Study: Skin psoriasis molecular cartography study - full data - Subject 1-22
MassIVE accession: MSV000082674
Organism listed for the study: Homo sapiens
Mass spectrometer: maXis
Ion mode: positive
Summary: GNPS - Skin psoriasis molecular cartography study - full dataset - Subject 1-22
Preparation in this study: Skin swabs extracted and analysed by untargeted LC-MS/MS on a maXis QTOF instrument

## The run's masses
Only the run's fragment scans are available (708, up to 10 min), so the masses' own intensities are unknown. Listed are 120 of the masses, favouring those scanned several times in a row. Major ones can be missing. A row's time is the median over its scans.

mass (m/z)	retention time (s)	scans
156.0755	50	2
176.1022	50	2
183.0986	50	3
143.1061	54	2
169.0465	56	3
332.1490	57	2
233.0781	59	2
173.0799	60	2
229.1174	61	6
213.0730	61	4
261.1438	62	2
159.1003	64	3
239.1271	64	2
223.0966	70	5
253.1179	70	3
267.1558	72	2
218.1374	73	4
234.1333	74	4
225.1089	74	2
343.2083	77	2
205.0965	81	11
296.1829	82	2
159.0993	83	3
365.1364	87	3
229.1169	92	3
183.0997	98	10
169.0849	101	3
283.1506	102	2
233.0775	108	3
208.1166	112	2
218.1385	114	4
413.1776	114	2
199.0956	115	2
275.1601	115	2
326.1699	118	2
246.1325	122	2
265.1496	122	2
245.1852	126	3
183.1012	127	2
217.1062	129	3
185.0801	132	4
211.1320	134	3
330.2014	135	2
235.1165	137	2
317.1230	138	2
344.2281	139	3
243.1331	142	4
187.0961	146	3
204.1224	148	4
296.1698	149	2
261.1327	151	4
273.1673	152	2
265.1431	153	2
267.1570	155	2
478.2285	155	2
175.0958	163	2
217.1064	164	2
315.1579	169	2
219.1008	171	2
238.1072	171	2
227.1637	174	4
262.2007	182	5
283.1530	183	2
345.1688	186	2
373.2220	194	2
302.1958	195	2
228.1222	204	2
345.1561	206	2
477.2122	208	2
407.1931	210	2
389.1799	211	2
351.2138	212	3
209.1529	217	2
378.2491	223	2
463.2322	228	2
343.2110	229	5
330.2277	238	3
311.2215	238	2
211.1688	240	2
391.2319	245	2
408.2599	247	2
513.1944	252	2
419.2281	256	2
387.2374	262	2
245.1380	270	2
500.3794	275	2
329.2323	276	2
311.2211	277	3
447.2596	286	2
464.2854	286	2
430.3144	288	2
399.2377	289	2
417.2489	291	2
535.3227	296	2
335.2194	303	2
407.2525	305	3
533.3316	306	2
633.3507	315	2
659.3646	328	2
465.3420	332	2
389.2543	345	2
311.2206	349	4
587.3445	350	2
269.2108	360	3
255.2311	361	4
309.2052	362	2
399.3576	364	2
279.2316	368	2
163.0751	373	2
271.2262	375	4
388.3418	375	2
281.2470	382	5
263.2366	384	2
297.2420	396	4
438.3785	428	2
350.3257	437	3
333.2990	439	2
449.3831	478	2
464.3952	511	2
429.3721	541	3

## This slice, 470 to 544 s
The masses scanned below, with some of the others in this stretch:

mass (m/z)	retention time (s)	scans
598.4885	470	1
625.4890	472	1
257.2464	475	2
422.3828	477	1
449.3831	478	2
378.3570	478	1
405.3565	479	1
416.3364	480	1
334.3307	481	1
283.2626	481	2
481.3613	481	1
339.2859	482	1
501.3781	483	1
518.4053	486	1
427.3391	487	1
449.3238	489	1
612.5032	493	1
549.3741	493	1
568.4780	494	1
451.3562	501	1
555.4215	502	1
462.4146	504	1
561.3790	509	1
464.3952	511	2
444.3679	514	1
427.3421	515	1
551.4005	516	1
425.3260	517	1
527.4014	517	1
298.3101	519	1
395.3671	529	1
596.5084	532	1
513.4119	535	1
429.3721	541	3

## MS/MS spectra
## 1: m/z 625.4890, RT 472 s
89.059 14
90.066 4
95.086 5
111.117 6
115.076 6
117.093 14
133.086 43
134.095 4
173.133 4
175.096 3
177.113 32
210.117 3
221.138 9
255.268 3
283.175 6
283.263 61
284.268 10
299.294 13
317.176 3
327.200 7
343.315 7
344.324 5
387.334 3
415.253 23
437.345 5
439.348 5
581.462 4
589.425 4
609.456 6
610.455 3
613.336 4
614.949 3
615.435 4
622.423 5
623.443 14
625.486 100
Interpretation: Ion formula probably C33H69O10+.
Annotated peaks: 625.486 precursor; 609.456 C32H65O10+ loss of CH4; 581.462 C31H65O9+ loss of C2H4O; 437.345 C23H49O7+; 415.253 C18H39O10+; 327.200 C14H31O8+; 299.294 C19H39O2+; 283.263 C18H35O2+; 283.175 C12H27O7+; 255.268 C17H35O+; 221.138 C10H21O5+; 177.113 C8H17O4+; 175.096 C8H15O4+; 173.133 C13H17+; 133.086 C6H13O3+; 115.076 C6H11O2+; 111.117 C8H15+; 95.086 C7H11+; 89.059 C4H9O2+
Structure candidates for C33H68O10 [M+H]+, most likely first: CCCCCCCCCCCCCCCOCCOCCOCCOCCOCCOCCOCCOCCOCCO: 0.19; CC(C)(C)OCCCCCCCCCCCCCOCCOCCOCCOCCOCCOCCOCCOCCO: 0.07; CCCCCCCCCCCCCOCC(CC)OCCOCCOCCOCCOCCOCCOCCOCCO: 0.04; CCCCCCCCCCC(C)COCC(CC)OCCOCCOCCOCCOCCOCCOCCOCCO: 0.04; not listed: 0.66

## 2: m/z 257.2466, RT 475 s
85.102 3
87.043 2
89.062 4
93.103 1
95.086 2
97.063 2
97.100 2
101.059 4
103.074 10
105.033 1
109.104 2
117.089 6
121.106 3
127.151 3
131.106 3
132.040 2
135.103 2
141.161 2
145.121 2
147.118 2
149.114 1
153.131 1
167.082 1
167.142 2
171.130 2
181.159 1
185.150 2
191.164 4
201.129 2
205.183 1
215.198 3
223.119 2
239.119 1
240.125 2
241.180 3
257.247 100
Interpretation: The ion is C16H33O2+.

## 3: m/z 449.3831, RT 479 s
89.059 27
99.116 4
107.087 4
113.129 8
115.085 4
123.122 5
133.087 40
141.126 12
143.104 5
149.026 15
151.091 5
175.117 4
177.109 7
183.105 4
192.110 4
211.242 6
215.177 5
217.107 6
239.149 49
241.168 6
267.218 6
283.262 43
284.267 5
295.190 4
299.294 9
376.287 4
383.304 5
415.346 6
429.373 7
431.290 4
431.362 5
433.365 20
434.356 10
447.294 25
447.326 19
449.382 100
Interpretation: Ion C25H53O6+, likely [M+H]+ of C25H52O6; structure open.

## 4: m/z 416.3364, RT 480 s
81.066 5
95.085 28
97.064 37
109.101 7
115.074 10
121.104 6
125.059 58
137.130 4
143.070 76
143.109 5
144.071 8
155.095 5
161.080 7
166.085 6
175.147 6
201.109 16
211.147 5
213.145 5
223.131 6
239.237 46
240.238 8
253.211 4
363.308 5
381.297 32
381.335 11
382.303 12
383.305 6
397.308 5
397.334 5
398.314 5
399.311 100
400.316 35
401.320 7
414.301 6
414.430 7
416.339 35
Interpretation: Ion C23H46NO5+, likely [M+NH4]+ of C23H42O5; structure open.
Annotated peaks: 416.339 precursor; 399.311 C23H43O5+ loss of NH3; 381.297 C23H41O4+ loss of H2O + NH3; 363.308 C20H43O5+ loss of C3H3N; 239.237 C16H31O+; 223.131 C13H19O3+; 211.147 C16H19+; 175.147 C13H19+; 166.085 C9H12NO2+; 161.080 C7H13O4+; 143.070 C7H11O3+; 125.059 C7H9O2+; 109.101 C8H13+; 97.064 C6H9O+; 95.085 C7H11+

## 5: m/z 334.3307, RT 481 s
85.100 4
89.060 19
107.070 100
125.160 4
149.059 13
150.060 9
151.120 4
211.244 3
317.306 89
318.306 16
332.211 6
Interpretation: Ion C19H44NO3+, likely [M+NH4]+ of C19H40O3; structure open.
Annotated peaks: 317.306 C19H41O3+ loss of NH3; 107.070 C4H11O3+; 85.100 C6H13+

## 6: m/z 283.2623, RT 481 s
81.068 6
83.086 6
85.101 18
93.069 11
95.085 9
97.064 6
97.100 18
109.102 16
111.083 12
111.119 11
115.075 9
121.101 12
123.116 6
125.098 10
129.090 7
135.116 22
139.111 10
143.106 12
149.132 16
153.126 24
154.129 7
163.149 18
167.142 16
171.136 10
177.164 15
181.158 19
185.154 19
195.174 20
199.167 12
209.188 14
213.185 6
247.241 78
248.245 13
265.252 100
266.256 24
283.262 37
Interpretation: The ion is C18H35O2+.
Annotated peaks: 283.262 precursor; 265.252 C18H33O+ loss of H2O; 247.241 C18H31+ loss of 2 H2O; 213.185 C13H25O2+ loss of C5H10; 209.188 C14H25O+ loss of C4H10O; 195.174 C13H23O+ loss of C5H12O; 185.154 C11H21O2+ loss of C7H14; 181.158 C12H21O+; 167.142 C11H19O+; 153.126 C10H17O+; 149.132 C11H17+; 143.106 C8H15O2+; 139.111 C9H15O+; 135.116 C10H15+; 129.090 C7H13O2+; 123.116 C9H15+; 121.101 C9H13+; 115.075 C6H11O2+; 109.102 C8H13+; 97.100 C7H13+; 97.064 C6H9O+; 95.085 C7H11+; 93.069 C7H9+; 85.101 C6H13+; 83.086 C6H11+

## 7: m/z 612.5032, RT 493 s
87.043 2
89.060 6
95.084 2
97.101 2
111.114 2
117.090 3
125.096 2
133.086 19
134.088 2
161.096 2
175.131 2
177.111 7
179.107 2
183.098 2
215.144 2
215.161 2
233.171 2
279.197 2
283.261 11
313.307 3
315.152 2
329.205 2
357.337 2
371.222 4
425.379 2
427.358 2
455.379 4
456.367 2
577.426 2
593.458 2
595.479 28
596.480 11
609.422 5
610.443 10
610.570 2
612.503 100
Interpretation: Likely CCCCCCCCCCCCCCCCOCCOCCOCCOCCOCCOCCOCCOCCO or a close isomer (C32H66O9, [M+NH4]+).
Annotated peaks: 612.503 precursor; 595.479 C32H67O9+ loss of NH3; 283.261 C18H35O2+; 215.144 C15H19O+; 179.107 C11H15O2+; 175.131 C9H19O3+; 161.096 C11H13O+; 125.096 C8H13O+; 117.090 C6H13O2+; 97.101 C7H13+; 95.084 C7H11+

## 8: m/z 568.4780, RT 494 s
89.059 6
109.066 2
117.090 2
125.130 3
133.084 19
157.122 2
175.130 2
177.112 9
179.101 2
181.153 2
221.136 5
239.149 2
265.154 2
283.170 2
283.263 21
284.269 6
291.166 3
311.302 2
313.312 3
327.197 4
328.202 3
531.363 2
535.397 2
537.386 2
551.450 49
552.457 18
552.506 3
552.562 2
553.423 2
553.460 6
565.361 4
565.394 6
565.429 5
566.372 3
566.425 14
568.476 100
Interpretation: Ion formula probably C30H66NO8+.
Annotated peaks: 568.476 precursor; 551.450 C30H63O8+ loss of NH3; 283.263 C18H35O2+; 239.149 C10H23O6+; 157.122 C9H17O2+; 117.090 C6H13O2+
Structure candidates for C30H62O8 [M+NH4]+, most likely first: CCCCCCCCCCCCCCCCOCCOCCOCCOCCOCCOCCOCCO: 0.38; not listed: 0.62

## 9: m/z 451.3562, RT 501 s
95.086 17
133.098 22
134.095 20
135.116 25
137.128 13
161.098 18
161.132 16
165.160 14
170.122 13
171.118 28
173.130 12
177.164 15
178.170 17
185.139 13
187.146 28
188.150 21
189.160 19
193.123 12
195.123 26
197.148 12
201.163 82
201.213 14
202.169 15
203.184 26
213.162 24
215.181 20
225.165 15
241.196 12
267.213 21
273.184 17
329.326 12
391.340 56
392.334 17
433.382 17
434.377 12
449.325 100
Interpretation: Ion formula probably C31H47O2+.

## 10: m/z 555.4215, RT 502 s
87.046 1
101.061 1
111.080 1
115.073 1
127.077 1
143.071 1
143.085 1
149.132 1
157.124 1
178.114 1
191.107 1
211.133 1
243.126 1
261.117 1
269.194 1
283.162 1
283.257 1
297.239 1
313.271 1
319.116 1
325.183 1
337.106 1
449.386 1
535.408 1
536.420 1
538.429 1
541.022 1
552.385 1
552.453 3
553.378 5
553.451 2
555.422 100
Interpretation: Fragments with one fitting formula: 149.132 C11H17+, 143.085 C11H11+, 101.061 C5H9O2+.

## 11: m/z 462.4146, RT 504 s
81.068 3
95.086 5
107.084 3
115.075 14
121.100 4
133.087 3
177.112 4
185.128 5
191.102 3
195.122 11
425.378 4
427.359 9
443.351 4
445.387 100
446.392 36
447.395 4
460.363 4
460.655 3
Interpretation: Tentatively 2-[2-[2-(2-octadec-9-enoxyethoxy)ethoxy]ethoxy]ethanol, CCCCCCCCC=CCCCCCCCCOCCOCCOCCOCCO or a related isomer (C26H52O5, [M+NH4]+). A better scan would help confirm this.
Annotated peaks: 445.387 C26H53O5+ loss of NH3; 195.122 C8H19O5+; 121.100 C9H13+; 115.075 C6H11O2+; 95.086 C7H11+

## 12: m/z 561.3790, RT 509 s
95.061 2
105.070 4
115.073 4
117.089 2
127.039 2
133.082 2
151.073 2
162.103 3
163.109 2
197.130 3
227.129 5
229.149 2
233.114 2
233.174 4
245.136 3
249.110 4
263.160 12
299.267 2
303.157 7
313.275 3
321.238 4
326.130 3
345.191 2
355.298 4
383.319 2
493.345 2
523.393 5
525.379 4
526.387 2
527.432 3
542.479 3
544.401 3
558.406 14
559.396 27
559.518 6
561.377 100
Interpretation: Fragments with one fitting formula: 105.070 C8H9+, 95.061 C5H7N2+.

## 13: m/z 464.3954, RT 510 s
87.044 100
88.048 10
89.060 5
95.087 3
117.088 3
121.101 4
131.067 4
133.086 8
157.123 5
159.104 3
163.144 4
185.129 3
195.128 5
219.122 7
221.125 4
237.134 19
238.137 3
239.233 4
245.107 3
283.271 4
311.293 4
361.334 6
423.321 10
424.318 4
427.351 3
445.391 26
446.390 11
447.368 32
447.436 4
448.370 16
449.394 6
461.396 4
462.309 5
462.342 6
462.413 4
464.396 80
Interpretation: Ion formula probably C25H54NO6+.
Annotated peaks: 464.396 precursor; 447.368 C25H51O6+ loss of NH3; 237.134 C10H21O6+; 219.122 C10H19O5+; 157.123 C9H17O2+; 121.101 C9H13+; 87.044 C4H7O2+

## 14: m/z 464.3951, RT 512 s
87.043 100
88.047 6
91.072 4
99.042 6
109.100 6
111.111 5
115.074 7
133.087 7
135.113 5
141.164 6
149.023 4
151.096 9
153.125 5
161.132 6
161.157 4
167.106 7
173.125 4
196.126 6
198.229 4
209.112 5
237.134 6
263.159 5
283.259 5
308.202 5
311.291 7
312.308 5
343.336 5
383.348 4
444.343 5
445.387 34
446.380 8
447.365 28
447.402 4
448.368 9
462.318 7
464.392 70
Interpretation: Fragments with one fitting formula: 161.132 C12H17+, 141.164 C10H21+, 87.043 C4H7O2+.

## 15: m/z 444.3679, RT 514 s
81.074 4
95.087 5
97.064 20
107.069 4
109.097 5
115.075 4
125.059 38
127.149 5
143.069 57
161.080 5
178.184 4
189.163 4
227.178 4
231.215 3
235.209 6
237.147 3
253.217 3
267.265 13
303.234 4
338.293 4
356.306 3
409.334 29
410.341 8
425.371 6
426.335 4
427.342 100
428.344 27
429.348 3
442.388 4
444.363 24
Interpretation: Ion C25H50NO5+, likely [M+NH4]+ of C25H46O5; structure open.
Annotated peaks: 427.342 C25H47O5+ loss of NH3; 227.178 C17H23+; 161.080 C7H13O4+; 143.069 C7H11O3+; 127.149 C9H19+; 125.059 C7H9O2+; 115.075 C6H11O2+; 97.064 C6H9O+; 95.087 C7H11+

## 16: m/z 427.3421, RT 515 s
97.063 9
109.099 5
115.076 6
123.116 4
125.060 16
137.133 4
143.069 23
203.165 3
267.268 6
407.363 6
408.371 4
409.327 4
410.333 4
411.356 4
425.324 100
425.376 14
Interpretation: Appears at about the same time as scan 15, and together they fit one molecule, C25H46O5, as [M+NH4]+ there and [M+H]+ here. The ion is then C25H47O5+.

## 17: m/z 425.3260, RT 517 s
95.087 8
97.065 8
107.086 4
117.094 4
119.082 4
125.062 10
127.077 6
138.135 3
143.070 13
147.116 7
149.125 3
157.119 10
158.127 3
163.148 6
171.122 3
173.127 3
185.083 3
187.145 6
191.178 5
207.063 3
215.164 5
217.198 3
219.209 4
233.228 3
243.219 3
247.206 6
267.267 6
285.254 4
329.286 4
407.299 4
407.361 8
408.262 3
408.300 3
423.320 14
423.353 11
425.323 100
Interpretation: Ion formula probably C25H45O5+.

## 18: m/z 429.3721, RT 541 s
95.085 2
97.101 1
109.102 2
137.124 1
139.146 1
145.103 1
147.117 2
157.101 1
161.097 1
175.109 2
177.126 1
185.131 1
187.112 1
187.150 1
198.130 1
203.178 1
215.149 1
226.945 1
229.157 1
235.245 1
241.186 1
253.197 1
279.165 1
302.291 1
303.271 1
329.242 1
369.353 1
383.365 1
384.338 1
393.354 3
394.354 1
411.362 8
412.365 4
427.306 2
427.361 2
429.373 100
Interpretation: Ion C29H49O2+, likely [M+H]+ of C29H48O2; structure open.
Annotated peaks: 429.373 precursor; 411.362 C29H47O+ loss of H2O; 393.354 C29H45+ loss of 2 H2O; 384.338 C27H44O+•; 383.365 C28H47+ loss of CH2O2; 369.353 C27H45+ loss of C2H4O2; 229.157 C16H21O+; 187.112 C13H15O+; 177.126 C12H17O+; 161.097 C11H13O+; 157.101 C12H13+; 147.117 C11H15+; 109.102 C8H13+; 97.101 C7H13+; 95.085 C7H11+
Structure candidates for C29H48O2 [M+H]+, most likely first: CCC(CCC(C)C1CCC2C3C(=O)C=C4CC(O)CCC4(C)C3CCC12C)C(C)C: 0.33; 1alpha-Hydroxyvitamin D5, C=C1C(=CC=C2CCCC3(C)C2CCC3C(C)CCC(CC)C(C)C)CC(O)CC1O: 0.11; CCC(CCC(C)C1CCC2C3C(C=O)=C4CC(O)CCC4(C)C3CCC12C)C(C)C: 0.06; Stigmastane-3,6-dione, CCC(CCC(C)C1CCC2C3CC(=O)C4CC(=O)CCC4(C)C3CCC12C)C(C)C: 0.06; 1alpha-hydroxy-26,27-dimethylvitamin D3, C=C1C(=CC=C2CCCC3(C)C2CCC3C(C)CCCC(CC)CC)CC(O)CC1O: 0.03; not listed: 0.41

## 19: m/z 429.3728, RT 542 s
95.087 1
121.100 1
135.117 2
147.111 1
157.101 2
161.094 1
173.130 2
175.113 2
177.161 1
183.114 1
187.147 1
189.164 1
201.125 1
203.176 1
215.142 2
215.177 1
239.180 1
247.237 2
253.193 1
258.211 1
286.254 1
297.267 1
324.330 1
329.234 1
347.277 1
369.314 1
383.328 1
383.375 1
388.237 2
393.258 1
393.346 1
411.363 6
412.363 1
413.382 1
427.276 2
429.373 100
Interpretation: Ion formula probably C29H49O2+.

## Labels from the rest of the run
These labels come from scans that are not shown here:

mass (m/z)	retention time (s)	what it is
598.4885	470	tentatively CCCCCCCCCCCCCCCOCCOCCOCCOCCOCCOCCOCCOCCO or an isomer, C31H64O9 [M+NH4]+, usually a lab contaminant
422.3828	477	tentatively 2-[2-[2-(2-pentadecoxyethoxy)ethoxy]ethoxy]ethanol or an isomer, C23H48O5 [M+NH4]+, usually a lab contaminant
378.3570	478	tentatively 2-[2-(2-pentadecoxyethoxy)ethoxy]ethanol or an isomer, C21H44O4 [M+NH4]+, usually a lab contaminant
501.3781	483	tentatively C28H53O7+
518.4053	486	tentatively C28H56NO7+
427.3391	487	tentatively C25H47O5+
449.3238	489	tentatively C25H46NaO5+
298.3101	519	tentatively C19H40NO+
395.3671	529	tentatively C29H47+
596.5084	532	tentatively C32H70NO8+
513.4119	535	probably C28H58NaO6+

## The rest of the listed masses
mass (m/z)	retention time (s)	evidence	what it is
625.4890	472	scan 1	tentatively C33H69O10+
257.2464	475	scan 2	probably C16H33O2+
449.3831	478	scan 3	probably C25H52O6 [M+H]+
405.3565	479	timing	probably [M+H]+ of the molecule that gives 422.3828 (C23H48O5), usually a lab contaminant
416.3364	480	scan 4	probably C23H42O5 [M+NH4]+
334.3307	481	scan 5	probably C19H40O3 [M+NH4]+
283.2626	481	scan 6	C18H35O2+
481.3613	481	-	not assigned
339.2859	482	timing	probably [M+Na]+ of the molecule that gives 334.3307 (C19H40O3)
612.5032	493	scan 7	likely CCCCCCCCCCCCCCCCOCCOCCOCCOCCOCCOCCOCCOCCO or an isomer, C32H66O9 [M+NH4]+, usually a lab contaminant
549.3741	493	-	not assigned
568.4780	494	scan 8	tentatively C30H66NO8+
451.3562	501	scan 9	tentatively C31H47O2+
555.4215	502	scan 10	not assigned
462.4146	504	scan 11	tentatively 2-[2-[2-(2-octadec-9-enoxyethoxy)ethoxy]ethoxy]ethanol or an isomer, C26H52O5 [M+NH4]+, usually a lab contaminant
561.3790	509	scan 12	not assigned
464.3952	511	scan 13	tentatively C25H54NO6+
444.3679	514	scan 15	probably C25H46O5 [M+NH4]+
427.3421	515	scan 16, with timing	probably [M+H]+ of the molecule that gives 444.3679 (C25H46O5)
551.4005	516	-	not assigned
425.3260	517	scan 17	tentatively C25H45O5+
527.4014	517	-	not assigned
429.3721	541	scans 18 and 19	probably C29H48O2 [M+H]+

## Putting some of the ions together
- At 477 s, 2 masses probably come from one molecule, tentatively 2-[2-[2-(2-pentadecoxyethoxy)ethoxy]ethoxy]ethanol or an isomer (C23H48O5), usually a lab contaminant: 422.3828 [M+NH4]+ and 405.3565 [M+H]+.
- At 481 s, 2 masses probably come from one molecule, C19H40O3: 334.3307 [M+NH4]+ and 339.2859 [M+Na]+.
- At 514 s, 2 masses probably come from one molecule, C25H46O5: 444.3679 [M+NH4]+ and 427.3421 [M+H]+.